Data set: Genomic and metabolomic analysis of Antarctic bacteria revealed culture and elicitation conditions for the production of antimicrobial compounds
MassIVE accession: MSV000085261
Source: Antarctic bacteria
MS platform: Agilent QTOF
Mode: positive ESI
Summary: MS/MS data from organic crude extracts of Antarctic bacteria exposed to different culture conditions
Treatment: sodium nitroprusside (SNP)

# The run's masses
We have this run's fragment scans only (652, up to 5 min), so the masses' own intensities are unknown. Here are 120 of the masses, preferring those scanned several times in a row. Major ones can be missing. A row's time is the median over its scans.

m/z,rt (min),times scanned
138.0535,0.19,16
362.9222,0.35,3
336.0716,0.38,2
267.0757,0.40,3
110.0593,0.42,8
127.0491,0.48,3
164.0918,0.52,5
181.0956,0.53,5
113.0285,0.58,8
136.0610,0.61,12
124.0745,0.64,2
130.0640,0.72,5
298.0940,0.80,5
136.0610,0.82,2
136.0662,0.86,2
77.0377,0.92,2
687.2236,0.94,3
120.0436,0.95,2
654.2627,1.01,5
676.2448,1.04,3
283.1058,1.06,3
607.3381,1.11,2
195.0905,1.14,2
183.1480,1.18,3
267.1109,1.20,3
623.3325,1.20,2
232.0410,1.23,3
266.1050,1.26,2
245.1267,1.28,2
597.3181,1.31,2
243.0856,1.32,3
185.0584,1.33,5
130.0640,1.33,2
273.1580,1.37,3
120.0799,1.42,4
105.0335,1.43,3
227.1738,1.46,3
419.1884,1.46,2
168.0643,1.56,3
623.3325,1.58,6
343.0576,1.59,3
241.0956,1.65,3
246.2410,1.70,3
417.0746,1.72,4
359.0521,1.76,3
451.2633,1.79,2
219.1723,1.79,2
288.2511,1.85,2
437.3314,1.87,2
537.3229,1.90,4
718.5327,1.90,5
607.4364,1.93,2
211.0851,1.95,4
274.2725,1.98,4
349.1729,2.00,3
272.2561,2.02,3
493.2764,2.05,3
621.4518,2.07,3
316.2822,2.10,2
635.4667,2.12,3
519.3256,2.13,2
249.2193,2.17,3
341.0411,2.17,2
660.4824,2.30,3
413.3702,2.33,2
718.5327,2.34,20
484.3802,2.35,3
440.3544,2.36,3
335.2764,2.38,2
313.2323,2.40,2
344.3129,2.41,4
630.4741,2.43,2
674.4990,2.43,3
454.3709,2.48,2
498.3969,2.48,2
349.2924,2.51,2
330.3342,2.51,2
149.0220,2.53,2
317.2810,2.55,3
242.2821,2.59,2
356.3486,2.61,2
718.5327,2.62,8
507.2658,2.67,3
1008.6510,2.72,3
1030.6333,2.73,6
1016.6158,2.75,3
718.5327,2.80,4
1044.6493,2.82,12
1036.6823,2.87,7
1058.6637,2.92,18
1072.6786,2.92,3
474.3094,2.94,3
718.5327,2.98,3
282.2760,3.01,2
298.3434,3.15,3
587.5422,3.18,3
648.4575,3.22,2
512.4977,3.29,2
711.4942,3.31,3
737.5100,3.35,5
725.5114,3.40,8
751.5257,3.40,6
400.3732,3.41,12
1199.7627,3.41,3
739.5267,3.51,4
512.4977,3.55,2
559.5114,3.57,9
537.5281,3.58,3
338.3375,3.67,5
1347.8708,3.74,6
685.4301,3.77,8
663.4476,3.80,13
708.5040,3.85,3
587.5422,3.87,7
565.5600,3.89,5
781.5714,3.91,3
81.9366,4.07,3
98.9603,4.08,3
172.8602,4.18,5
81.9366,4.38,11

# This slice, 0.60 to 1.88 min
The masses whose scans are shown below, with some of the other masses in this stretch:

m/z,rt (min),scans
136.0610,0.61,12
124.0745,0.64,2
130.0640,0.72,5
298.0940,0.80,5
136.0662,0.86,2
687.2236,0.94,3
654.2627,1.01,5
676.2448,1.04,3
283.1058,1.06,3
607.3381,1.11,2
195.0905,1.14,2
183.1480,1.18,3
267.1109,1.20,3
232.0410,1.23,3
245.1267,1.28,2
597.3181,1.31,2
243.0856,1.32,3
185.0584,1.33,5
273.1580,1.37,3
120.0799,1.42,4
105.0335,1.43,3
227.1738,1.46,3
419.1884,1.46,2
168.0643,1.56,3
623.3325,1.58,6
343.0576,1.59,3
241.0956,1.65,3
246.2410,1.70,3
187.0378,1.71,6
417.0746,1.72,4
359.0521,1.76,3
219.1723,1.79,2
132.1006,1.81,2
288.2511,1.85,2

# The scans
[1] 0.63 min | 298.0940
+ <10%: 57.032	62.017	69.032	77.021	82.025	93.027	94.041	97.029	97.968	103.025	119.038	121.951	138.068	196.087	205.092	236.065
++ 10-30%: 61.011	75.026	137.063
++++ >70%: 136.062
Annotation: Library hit: 5'-methylthioadenosine; C11H15N5O3S; [M+H]+; OC1C(O)C(CSC)OC1n1cnc2c(N)ncnc21. Compound class: Nucleosides, nucleotides, and analogues / 5-deoxyribonucleosides.
Assigned peaks:
- 57.032: C3H5O+
- 61.011: C2H5S+
- 69.032: C4H5O+
- 75.026: C3H7S+
- 97.029: C5H5O2+
- 136.062: C5H6N5+ protonated adenine

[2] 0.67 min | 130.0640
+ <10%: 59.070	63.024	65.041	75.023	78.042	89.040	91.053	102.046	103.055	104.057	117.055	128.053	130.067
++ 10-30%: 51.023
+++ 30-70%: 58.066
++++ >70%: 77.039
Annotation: Composition C9H8N+; not identified further. Estimated probability 1.00.
Assigned peaks:
- 51.023: C4H3+ loss of C5H5N
- 77.039: C6H5+ loss of C3H3N
- 103.055: C8H7+ loss of HCN

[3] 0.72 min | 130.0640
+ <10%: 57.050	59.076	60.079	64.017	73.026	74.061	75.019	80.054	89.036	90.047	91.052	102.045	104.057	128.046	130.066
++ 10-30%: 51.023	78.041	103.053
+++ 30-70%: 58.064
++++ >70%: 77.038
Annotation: Composition C9H8N+; not identified further. Estimated probability 1.00.
Assigned peaks:
- 51.023: C4H3+ loss of C5H5N
- 77.038: C6H5+ loss of C3H3N
- 103.053: C8H7+ loss of HCN
- 130.066: C9H8N+ (precursor)

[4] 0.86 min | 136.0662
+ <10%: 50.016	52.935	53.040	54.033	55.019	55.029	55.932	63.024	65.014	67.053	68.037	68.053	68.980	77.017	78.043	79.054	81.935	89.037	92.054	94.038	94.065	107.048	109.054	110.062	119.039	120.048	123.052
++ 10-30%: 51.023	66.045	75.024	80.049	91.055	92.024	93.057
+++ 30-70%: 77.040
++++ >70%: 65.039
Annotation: Unassigned.

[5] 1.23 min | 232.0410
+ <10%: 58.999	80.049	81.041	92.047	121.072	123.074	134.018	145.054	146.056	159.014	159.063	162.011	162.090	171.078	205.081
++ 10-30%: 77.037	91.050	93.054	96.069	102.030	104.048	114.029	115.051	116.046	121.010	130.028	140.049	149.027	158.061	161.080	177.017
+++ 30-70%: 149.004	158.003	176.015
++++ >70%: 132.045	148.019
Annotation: Ranked ion formulas (unconfirmed): C12H10NO2S+, score 0.71. If C12H10NO2S+: assigned product ions: 176.015 C9H6NOS+, 158.061 C10H8NO+, 149.004 C8H5OS+, 140.049 C10H6N+, 132.045 C8H6NO+, 121.010 C7H5S+, 104.048 C7H6N+, 80.049 C5H6N+, 77.037 C6H5+.

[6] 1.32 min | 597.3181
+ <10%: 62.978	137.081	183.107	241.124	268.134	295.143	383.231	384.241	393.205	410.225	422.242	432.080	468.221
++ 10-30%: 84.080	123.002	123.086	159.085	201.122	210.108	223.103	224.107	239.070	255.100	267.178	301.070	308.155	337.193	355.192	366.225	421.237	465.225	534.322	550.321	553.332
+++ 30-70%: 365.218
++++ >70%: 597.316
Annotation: Losses from the precursor: CO2 to 553.332. Small ions: 84.080 C5H10N+. Often a marker: 84.080 (lysine or pipecolate immonium); isomers are possible.

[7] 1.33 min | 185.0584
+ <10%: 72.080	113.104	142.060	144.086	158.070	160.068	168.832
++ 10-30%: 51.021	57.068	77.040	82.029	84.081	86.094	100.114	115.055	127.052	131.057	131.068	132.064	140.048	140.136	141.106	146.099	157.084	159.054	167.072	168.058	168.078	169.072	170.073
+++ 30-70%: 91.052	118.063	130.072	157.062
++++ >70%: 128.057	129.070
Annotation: Small ions: 129.070 C10H9+.

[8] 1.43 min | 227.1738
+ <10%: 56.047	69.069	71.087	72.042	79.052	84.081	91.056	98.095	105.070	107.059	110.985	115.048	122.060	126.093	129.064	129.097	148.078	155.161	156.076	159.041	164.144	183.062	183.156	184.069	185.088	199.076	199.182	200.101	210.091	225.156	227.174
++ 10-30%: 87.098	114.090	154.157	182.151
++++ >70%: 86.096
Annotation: Likely formula C12H22N2O2 ([M+H]+, ion C12H23N2O2+). Estimated probability 0.96.
Assigned peaks:
- 69.069: C5H9+
- 86.096: C5H12N+
- 98.095: C6H12N+
- 114.090: C6H12NO+
- 154.157: C10H20N+ loss of C2H3NO2
- 227.174: C12H23N2O2+ (precursor)
Possible structures for C12H22N2O2 [M+H]+ (probability):
- Cyclo(L-leucyl-leucyl), CC(C)CC1NC(=O)C(CC(C)C)NC1=O: 0.51
- Cyclo-(Leu-Ile), CCC(C)C1N=C(O)C(CC(C)C)N=C1O: 0.04
- none of these: 0.45

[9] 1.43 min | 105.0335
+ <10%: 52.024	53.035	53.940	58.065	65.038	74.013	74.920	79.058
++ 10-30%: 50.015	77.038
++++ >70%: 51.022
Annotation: Tentative composition C7H5O+. Estimated probability 0.85.
Assigned peaks:
- 51.022: C4H3+ loss of C3H2O
- 77.038: C6H5+ loss of CO

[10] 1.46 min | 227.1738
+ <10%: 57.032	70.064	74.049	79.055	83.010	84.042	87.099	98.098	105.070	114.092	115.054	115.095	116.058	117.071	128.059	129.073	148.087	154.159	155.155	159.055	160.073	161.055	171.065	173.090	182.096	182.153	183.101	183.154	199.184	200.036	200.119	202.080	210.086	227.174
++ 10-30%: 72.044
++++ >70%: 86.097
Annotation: Composition C12H23N2O2+; not identified further. Estimated probability 0.93. Likely class: Carboxylic acids and derivatives.
Assigned peaks:
- 70.064: C4H8N+
- 72.044: C3H6NO+
- 79.055: C6H7+
- 86.097: C5H12N+
- 114.092: C6H12NO+
- 117.071: C9H9+
- 154.159: C10H20N+ loss of C2H3NO2
- 182.153: C11H20NO+ loss of CH3NO
- 227.174: C12H23N2O2+ (precursor)

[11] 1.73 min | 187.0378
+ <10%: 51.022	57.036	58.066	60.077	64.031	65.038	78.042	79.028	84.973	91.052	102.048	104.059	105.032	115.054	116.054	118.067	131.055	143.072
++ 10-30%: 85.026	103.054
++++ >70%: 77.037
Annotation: Composition C11H7O3+; not identified further.

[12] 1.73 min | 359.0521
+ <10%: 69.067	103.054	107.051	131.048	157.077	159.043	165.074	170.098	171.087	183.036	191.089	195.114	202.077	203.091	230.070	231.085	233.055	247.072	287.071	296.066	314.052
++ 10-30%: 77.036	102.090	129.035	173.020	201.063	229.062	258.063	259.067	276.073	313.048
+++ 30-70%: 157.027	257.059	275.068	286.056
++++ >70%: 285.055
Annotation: Ranked ion formulas (unconfirmed): C13H15N2O8S+, score 0.53. The first would be C13H14N2O8S as [M+H]+. If C13H15N2O8S+: fragments: 313.048 C12H13N2O6S+, 287.071 C11H15N2O5S+, 285.055 C11H13N2O5S+, 257.059 C10H13N2O4S+, 233.055 C11H9N2O4+, 231.085 C10H15O6+, 201.063 C11H9N2O2+, 173.020 C5H5N2O5+, 159.043 C10H7O2+, 131.048 C9H7O+, 129.035 C6H9OS+, 103.054 C8H7+. Losses from the precursor: CH2O2 to 313.048, C2H2O3 to 285.055.

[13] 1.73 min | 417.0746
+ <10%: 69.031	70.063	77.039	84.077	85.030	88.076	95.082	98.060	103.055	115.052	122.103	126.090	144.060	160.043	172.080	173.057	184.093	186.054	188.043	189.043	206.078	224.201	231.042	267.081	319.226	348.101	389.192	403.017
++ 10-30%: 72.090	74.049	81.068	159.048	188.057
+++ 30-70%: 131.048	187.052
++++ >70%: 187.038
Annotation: Small ions: 88.076 C4H10NO+, 77.039 C6H5+, 70.063 C4H8N+.

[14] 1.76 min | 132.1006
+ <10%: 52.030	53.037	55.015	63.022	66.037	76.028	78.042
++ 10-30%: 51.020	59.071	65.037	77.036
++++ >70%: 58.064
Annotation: Likely formula C6H13NO2 ([M+H]+, ion C6H14NO2+). Estimated probability 0.87.
Assigned peaks:
- 53.037: C4H5+
- 58.064: C3H8N+ loss of C3H6O2
- 63.022: C5H3+
- 65.037: C5H5+
Possible structures for C6H13NO2 [M+H]+ (probability):
- Alanine betaine, CC(C(=O)[O-])[N+](C)(C)C: 0.10
- none of these: 0.90

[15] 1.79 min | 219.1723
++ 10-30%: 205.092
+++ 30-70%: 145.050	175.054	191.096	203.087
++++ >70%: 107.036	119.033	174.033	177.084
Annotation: Composition C15H23O+; not identified further. This scan alone may not settle the call.

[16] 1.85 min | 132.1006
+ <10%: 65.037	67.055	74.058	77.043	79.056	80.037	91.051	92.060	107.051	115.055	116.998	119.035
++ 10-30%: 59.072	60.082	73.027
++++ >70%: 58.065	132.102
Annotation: Likely formula C6H13NO2 ([M+H]+, ion C6H14NO2+). Estimated probability 0.88.
Assigned peaks:
- 58.065: C3H8N+ loss of C3H6O2
- 60.082: C3H10N+ loss of C3H4O2
- 65.037: C5H5+
- 73.027: C3H5O2+ loss of C3H9N
- 132.102: C6H14NO2+ (precursor)
Possible structures for C6H13NO2 [M+H]+ (probability):
- Beta-alanine betaine, C[N+](C)(C)CCC(=O)[O-]: 0.55
- none of these: 0.45

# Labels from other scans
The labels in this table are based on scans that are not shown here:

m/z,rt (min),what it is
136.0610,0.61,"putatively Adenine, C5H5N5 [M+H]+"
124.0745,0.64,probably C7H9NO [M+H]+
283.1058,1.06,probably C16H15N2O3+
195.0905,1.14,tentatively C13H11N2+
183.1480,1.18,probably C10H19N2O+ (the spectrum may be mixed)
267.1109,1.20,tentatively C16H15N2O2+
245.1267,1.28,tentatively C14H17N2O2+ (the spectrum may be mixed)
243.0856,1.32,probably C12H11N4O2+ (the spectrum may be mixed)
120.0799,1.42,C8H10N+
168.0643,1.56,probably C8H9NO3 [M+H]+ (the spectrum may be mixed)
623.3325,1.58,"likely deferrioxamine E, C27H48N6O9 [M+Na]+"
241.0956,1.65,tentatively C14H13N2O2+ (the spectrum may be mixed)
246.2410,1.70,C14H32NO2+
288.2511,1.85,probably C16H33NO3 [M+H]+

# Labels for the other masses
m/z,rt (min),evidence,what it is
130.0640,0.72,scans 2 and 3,C9H8N+
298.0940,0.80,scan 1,"putatively 5'-methylthioadenosine, C11H15N5O3S [M+H]+"
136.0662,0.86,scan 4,unknown
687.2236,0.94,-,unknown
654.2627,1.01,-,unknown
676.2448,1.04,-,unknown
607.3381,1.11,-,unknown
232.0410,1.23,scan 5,unknown
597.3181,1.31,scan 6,unknown
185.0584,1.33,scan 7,unknown
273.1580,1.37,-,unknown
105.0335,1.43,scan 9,tentatively C7H5O+
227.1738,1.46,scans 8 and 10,probably C12H22N2O2 [M+H]+
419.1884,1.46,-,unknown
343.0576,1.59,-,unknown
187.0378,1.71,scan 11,probably C11H7O3+
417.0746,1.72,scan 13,unknown
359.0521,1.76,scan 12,unknown
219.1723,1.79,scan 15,probably C15H23O+
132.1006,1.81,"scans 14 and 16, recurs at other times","probably C6H13NO2 [M+H]+ (perhaps background, or a peak's tail)"